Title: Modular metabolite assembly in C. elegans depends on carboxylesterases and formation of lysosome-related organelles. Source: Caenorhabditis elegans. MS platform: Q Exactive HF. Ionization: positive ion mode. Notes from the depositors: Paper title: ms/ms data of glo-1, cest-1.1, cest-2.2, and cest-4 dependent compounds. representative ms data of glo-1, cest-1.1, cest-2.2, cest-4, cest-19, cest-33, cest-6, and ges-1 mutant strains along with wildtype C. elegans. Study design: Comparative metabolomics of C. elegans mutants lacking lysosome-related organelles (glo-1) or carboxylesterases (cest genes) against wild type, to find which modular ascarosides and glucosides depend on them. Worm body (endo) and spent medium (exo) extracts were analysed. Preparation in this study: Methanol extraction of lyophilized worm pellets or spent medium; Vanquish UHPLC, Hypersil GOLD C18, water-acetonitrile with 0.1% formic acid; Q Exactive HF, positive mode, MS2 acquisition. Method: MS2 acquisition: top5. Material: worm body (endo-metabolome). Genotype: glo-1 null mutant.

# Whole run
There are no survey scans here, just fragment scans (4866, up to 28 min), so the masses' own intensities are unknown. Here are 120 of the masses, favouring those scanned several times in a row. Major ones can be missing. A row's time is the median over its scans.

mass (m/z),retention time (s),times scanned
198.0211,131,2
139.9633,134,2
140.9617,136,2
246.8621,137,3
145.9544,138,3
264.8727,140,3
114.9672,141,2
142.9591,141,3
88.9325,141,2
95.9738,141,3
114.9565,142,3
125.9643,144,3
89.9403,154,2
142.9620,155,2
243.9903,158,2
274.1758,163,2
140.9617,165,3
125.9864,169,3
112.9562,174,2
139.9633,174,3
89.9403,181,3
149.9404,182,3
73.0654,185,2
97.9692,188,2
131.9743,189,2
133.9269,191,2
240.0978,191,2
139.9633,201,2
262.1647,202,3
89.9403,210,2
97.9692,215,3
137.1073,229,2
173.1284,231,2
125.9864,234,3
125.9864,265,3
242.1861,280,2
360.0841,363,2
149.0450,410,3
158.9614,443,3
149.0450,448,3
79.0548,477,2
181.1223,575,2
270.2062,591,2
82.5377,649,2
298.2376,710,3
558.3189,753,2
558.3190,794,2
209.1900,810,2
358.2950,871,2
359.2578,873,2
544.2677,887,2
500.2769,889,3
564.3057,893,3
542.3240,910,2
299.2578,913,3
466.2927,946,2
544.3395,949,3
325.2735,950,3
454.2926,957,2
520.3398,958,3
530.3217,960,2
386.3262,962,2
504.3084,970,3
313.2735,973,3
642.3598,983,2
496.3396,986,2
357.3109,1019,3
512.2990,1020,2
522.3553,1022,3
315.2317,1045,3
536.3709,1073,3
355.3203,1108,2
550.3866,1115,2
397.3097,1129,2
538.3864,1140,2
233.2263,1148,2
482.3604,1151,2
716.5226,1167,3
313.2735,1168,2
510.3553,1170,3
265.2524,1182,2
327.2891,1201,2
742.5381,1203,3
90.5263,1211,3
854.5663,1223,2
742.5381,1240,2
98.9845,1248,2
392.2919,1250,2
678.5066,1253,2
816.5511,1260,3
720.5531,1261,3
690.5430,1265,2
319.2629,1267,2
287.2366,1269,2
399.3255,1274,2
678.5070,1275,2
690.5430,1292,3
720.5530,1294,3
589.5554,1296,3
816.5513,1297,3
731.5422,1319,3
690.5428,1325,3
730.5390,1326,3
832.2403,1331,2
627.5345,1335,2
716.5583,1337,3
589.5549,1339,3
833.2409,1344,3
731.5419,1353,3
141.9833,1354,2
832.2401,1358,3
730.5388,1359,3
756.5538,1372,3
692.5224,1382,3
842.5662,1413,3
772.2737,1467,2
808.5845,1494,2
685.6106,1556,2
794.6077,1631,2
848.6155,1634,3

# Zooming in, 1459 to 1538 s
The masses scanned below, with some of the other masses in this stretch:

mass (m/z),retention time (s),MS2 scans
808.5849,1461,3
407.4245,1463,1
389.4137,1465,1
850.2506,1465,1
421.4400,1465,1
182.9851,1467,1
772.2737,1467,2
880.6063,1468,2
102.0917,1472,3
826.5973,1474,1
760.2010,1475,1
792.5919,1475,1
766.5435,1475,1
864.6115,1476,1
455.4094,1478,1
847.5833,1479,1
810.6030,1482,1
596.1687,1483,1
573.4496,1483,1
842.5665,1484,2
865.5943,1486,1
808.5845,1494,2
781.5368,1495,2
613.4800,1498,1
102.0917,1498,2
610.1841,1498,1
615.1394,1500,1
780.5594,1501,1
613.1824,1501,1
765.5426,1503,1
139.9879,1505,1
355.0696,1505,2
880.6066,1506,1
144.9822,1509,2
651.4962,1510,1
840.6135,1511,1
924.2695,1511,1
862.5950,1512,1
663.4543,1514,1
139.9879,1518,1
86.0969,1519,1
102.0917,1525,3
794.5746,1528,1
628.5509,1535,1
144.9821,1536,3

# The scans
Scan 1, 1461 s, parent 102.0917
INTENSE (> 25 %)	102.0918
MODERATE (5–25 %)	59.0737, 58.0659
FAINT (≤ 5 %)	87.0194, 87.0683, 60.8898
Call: The ion is C5H12NO+. Confidence 0.97. Class: Organonitrogen compounds.
Fragment ions:
- m/z 102.0918 C5H12NO+ precursor
- m/z 58.0659 C3H8N+ (loss of C2H4O)

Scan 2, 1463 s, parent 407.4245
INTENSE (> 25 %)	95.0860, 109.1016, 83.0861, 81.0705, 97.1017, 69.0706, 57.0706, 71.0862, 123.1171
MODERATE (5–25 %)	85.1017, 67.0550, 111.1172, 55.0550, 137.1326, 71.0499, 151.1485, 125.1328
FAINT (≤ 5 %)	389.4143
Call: The ion is C28H55O+. Confidence 0.97.
Fragment ions:
- m/z 151.1485 C11H19+
- m/z 137.1326 C10H17+
- m/z 125.1328 C9H17+
- m/z 123.1171 C9H15+
- m/z 111.1172 C8H15+
- m/z 109.1016 C8H13+
- m/z 97.1017 C7H13+
- m/z 95.0860 C7H11+
- m/z 85.1017 C6H13+
- m/z 83.0861 C6H11+
- m/z 81.0705 C6H9+
- m/z 71.0862 C5H11+
- m/z 71.0499 C4H7O+
- m/z 69.0706 C5H9+
- m/z 67.0550 C5H7+
- m/z 57.0706 C4H9+
- m/z 55.0550 C4H7+
Possible structures for C28H54O [M+H]+ (probability):
- octacosa-19,22-dien-10-ol, CCCCCC=CCC=CCCCCCCCCC(O)CCCCCCCCC, p=0.09
- octacosa-19,22-dien-11-ol, CCCCCC=CCC=CCCCCCCCC(O)CCCCCCCCCC, p=0.05
- CCCCCCCCC=CCCCCCCCCCCCCCCCCC(C)=O (in silico), p=0.03
- something else, p=0.83

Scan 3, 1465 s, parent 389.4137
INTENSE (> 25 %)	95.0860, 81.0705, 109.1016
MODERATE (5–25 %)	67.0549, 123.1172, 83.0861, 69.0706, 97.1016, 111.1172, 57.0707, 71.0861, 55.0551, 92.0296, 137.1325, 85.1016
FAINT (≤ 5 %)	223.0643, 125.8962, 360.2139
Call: Best ion formula, uncertain: C28H53+. Confidence 0.65.
Fragment ions:
- m/z 137.1325 C10H17+
- m/z 123.1172 C9H15+
- m/z 111.1172 C8H15+
- m/z 109.1016 C8H13+
- m/z 97.1016 C7H13+
- m/z 95.0860 C7H11+
- m/z 85.1016 C6H13+
- m/z 83.0861 C6H11+
- m/z 81.0705 C6H9+
- m/z 71.0861 C5H11+
- m/z 69.0706 C5H9+
- m/z 67.0549 C5H7+
- m/z 57.0707 C4H9+
- m/z 55.0551 C4H7+

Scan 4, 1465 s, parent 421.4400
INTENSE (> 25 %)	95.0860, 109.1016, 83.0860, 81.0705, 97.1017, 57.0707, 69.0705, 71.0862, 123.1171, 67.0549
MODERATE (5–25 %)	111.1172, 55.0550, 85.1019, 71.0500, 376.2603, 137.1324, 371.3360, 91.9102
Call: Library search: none. Tentative formulas, best first: C29H57O+, score 0.90. The first would be C29H56O as [M+H]+. Under C29H57O+: fragment formulas: 137.1324 C10H17+, 123.1171 C9H15+, 111.1172 C8H15+, 109.1016 C8H13+, 97.1017 C7H13+, 95.0860 C7H11+, 85.1019 C6H13+, 83.0860 C6H11+, 81.0705 C6H9+, 71.0862 C5H11+, 71.0500 C4H7O+, 69.0705 C5H9+, 67.0549 C5H7+, 57.0707 C4H9+, 55.0550 C4H7+.

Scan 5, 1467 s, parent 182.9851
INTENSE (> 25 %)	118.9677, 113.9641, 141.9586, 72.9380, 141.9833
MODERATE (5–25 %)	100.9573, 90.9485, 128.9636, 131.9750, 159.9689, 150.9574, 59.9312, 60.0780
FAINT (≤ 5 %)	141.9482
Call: Reads as inorganic or metal-containing ion. Confidence 0.80.

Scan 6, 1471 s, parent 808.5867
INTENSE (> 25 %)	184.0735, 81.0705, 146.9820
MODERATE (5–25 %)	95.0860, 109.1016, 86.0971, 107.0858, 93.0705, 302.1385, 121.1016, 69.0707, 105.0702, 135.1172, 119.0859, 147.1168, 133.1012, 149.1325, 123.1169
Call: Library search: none. No confident formula. Small ions: 135.1172 C10H15+, 133.1012 C10H13+, 123.1169 C9H15+, 121.1016 C9H13+, 119.0859 C9H11+, 109.1016 C8H13+, 107.0858 C8H11+, 105.0702 C8H9+, 95.0860 C7H11+, 93.0705 C7H9+, 86.0971 C5H12N+, 81.0705 C6H9+, 69.0707 C5H9+.

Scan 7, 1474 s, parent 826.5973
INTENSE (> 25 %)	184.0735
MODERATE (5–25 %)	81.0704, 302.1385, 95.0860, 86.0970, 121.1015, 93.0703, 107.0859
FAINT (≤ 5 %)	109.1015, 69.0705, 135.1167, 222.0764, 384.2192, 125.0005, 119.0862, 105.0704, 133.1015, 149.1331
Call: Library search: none. No confident formula. Small ions: 121.1015 C9H13+, 107.0859 C8H11+, 95.0860 C7H11+, 93.0703 C7H9+, 86.0970 C5H12N+, 81.0704 C6H9+.

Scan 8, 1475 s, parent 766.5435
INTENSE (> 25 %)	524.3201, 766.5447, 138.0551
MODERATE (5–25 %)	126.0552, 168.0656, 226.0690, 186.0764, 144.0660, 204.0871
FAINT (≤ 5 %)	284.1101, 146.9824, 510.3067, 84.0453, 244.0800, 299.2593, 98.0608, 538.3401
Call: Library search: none. No confident formula. Small ions: 144.0660 C6H10NO3+, 138.0551 C7H8NO2+, 126.0552 C6H8NO2+.

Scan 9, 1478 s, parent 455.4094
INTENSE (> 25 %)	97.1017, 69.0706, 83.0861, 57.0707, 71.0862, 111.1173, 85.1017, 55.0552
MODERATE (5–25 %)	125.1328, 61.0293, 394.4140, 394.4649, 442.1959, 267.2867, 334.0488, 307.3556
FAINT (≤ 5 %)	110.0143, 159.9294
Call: The ion is C28H55O4+. Confidence 0.99.
Fragment ions:
- m/z 125.1328 C9H17+
- m/z 111.1173 C8H15+
- m/z 97.1017 C7H13+
- m/z 85.1017 C6H13+
- m/z 83.0861 C6H11+
- m/z 71.0862 C5H11+
- m/z 69.0706 C5H9+
- m/z 61.0293 C2H5O2+
- m/z 57.0707 C4H9+
- m/z 55.0552 C4H7+

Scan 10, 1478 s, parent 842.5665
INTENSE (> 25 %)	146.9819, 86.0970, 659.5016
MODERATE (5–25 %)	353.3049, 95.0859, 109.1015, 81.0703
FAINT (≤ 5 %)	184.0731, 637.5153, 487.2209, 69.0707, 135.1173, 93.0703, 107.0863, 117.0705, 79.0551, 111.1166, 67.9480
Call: Best ion formula, uncertain: C47H82NNaO8P+.
Fragment ions:
- m/z 353.3049 C20H42NaO3+
- m/z 146.9819 C2H5NaO4P+
- m/z 109.1015 C8H13+
- m/z 95.0859 C7H11+
- m/z 86.0970 C5H12N+
- m/z 81.0703 C6H9+

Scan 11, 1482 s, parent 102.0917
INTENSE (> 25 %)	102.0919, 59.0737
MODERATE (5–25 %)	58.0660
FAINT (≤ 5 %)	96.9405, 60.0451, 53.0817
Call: Glycine betaine aldehyde, C[N+](C)(C)CC=O; C5H12NO, [M]+. No standard was run. Confidence 0.93.
Fragment ions:
- m/z 102.0919 C5H12NO+ precursor
- m/z 60.0451 C2H6NO+ (loss of C3H6)
- m/z 58.0660 C3H8N+ dimethyliminium
Possible structures for C5H12NO [M]+ (probability):
- Glycine betaine aldehyde, C[N+](C)(C)CC=O, p=0.93
- something else, p=0.07

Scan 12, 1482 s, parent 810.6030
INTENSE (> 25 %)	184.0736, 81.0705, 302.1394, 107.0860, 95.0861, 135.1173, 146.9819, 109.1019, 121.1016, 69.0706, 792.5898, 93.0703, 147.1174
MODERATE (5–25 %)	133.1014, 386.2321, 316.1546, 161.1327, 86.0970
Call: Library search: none. No confident formula. Small ions: 161.1327 C12H17+, 147.1174 C11H15+, 135.1173 C10H15+, 133.1014 C10H13+, 121.1016 C9H13+, 109.1019 C8H13+, 107.0860 C8H11+, 95.0861 C7H11+, 93.0703 C7H9+, 86.0970 C5H12N+, 81.0705 C6H9+, 69.0706 C5H9+.

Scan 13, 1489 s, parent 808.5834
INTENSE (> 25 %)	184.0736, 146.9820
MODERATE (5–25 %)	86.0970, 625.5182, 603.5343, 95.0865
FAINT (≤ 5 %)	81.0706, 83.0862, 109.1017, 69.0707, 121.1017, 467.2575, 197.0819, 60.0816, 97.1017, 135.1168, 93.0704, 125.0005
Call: Best ion formula, uncertain: C44H84NNaO8P+. Confidence 0.52.
Fragment ions:
- m/z 603.5343 C37H72NaO4+
- m/z 146.9820 C2H5NaO4P+
- m/z 95.0865 C7H11+
- m/z 86.0970 C5H12N+

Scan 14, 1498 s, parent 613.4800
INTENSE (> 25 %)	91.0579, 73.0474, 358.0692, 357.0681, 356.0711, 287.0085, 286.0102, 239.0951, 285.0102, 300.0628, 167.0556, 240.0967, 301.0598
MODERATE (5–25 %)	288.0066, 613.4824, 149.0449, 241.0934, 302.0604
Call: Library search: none. No confident formula. Small ions: 149.0449 C5H9O5+.

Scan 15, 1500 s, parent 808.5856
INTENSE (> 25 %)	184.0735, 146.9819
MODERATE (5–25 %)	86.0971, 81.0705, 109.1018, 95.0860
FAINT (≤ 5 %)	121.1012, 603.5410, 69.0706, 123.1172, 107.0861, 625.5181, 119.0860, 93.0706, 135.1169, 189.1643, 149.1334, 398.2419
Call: Best ion formula, uncertain: C44H84NNaO8P+. Confidence 0.52.
Fragment ions:
- m/z 146.9819 C2H5NaO4P+
- m/z 121.1012 C9H13+
- m/z 109.1018 C8H13+
- m/z 95.0860 C7H11+
- m/z 86.0971 C5H12N+
- m/z 81.0705 C6H9+

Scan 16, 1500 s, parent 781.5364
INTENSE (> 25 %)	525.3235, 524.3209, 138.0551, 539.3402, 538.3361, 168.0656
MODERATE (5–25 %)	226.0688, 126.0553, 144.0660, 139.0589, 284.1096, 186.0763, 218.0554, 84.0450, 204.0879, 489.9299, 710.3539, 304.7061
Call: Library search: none. No confident formula. Small ions: 144.0660 C6H10NO3+, 138.0551 C7H8NO2+, 126.0553 C6H8NO2+, 84.0450 C4H6NO+.

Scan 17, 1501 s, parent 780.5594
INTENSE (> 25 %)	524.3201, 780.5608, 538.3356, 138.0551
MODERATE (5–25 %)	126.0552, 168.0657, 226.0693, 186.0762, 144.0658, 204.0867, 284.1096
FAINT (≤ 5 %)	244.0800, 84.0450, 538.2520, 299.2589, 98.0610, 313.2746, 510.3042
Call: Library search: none. No confident formula. Small ions: 144.0658 C6H10NO3+, 138.0551 C7H8NO2+, 126.0552 C6H8NO2+.

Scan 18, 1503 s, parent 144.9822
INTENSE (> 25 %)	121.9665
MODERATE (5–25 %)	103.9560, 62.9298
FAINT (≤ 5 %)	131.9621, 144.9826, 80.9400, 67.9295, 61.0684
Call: Reads as inorganic or metal-containing ion. Confidence 0.80.

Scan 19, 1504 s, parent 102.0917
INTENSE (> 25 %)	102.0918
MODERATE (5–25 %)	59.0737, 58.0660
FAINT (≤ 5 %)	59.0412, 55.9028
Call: Best ion formula, uncertain: C5H12NO+. Confidence 0.52.
Fragment ions:
- m/z 102.0918 C5H12NO+ precursor
- m/z 58.0660 C3H8N+ (loss of C2H4O)

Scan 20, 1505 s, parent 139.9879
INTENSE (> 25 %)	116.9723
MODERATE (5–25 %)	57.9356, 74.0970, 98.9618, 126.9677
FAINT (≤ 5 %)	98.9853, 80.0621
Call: Reads as inorganic or metal-containing ion. Confidence 0.80.

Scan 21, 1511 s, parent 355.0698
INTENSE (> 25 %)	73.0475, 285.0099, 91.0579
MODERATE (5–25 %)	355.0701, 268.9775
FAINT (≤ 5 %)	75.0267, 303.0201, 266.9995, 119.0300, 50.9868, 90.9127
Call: Reads as siloxane background ion. Confidence 0.95.

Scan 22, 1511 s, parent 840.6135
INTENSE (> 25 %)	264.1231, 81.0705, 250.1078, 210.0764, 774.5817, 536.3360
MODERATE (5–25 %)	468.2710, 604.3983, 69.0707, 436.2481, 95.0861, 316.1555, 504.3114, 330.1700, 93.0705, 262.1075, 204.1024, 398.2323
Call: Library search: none. No confident formula. Small ions: 95.0861 C7H11+, 93.0705 C7H9+, 81.0705 C6H9+, 69.0707 C5H9+.

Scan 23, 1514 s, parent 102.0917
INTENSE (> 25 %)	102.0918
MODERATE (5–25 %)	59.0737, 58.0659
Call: Likely Glycine betaine aldehyde, C[N+](C)(C)CC=O or a close isomer (C5H12NO, [M]+). Confidence 0.73.
Fragment ions:
- m/z 102.0918 C5H12NO+ precursor
- m/z 58.0659 C3H8N+ (loss of C2H4O)
Possible structures for C5H12NO [M]+ (probability):
- Glycine betaine aldehyde, C[N+](C)(C)CC=O, p=0.48
- something else, p=0.52

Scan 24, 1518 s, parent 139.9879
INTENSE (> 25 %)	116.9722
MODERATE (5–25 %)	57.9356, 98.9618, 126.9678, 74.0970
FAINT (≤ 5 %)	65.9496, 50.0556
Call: Probably not a sample metabolite as such: nickel adduct ion, NiC4H6N2+. Confidence 0.60.

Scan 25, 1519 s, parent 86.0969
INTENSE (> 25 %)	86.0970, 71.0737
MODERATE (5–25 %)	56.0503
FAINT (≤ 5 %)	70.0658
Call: Best ion formula, uncertain: C5H12N+. Confidence 0.84.
Fragment ions:
- m/z 86.0970 C5H12N+ precursor
- m/z 56.0503 C3H6N+ (loss of C2H6)
Possible structures (probability):
- n,n,n-trimethylethenaminium, C=C[N+](C)(C)C as [M]+, p=0.17
- diethyl(methanidylidene)azanium, [CH-]=[N+](CC)CC as [M+H]+, p=0.07
- N-ethenyl-N-methylethanamine, C=CN(C)CC as [M+H]+, p=0.03
- something else, p=0.73

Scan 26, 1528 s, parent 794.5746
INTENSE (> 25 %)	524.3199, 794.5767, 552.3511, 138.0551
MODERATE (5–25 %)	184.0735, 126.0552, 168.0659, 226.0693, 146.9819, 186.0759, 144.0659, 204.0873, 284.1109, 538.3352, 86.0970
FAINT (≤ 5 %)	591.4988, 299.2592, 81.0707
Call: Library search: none. No confident formula. Small ions: 168.0659 C8H10NO3+, 144.0659 C6H10NO3+, 138.0551 C7H8NO2+, 126.0552 C6H8NO2+, 86.0970 C5H12N+.

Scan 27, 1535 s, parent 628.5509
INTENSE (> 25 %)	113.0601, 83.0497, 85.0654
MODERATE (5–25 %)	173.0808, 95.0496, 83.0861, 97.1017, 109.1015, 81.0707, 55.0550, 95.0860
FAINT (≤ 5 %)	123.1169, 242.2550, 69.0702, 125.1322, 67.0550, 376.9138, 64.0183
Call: C37H74NO6+; most likely C37H70O6 as [M+NH4]+. No structure assigned. Confidence 0.81.
Fragment ions:
- m/z 173.0808 C8H13O4+
- m/z 113.0601 C6H9O2+
- m/z 109.1015 C8H13+
- m/z 97.1017 C7H13+
- m/z 95.0860 C7H11+
- m/z 95.0496 C6H7O+
- m/z 85.0654 C5H9O+
- m/z 83.0861 C6H11+
- m/z 83.0497 C5H7O+
- m/z 81.0707 C6H9+
- m/z 55.0550 C4H7+

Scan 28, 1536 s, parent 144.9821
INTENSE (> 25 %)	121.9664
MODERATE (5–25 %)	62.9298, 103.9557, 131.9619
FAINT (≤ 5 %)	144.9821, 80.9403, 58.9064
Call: Reads as inorganic or metal-containing ion. Confidence 0.80.

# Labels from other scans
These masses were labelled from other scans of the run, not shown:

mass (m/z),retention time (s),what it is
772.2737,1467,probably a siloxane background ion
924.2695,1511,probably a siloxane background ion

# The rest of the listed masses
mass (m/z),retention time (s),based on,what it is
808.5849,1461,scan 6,unknown
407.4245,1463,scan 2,C28H55O+
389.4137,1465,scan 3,tentatively C28H53+
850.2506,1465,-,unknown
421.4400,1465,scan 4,unknown
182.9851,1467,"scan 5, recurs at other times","probably an inorganic or metal-containing ion (perhaps background, or a peak's tail)"
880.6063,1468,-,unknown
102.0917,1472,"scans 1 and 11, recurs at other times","Glycine betaine aldehyde, C5H12NO [M]+ (perhaps background, or a peak's tail)"
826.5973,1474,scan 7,unknown
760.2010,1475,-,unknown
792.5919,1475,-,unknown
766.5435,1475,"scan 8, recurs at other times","unknown (perhaps background, or a peak's tail)"
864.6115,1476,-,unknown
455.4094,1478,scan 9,C28H55O4+
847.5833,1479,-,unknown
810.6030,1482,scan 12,unknown
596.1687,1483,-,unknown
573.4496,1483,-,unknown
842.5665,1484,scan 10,tentatively C47H82NNaO8P+
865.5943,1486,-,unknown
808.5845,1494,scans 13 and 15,tentatively C44H84NNaO8P+
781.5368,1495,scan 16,unknown
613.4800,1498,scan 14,unknown
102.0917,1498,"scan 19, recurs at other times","tentatively C5H12NO+ (perhaps background, or a peak's tail)"
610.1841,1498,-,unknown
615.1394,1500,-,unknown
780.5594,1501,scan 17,unknown
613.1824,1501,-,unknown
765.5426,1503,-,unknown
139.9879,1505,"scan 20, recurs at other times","probably an inorganic or metal-containing ion (perhaps background, or a peak's tail)"
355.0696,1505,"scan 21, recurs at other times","probably a siloxane background ion (perhaps background, or a peak's tail)"
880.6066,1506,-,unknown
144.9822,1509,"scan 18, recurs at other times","probably an inorganic or metal-containing ion (perhaps background, or a peak's tail)"
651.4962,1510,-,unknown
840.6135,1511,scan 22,unknown
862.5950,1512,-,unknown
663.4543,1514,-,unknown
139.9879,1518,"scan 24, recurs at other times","probably a nickel adduct ion (perhaps background, or a peak's tail)"
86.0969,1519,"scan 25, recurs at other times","tentatively C5H12N+ (perhaps background, or a peak's tail)"
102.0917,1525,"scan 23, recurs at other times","likely Glycine betaine aldehyde or an isomer, C5H12NO [M]+ (perhaps background, or a peak's tail)"
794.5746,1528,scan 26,unknown
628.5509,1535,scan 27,probably C37H70O6 [M+NH4]+
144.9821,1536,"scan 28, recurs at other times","probably an inorganic or metal-containing ion (perhaps background, or a peak's tail)"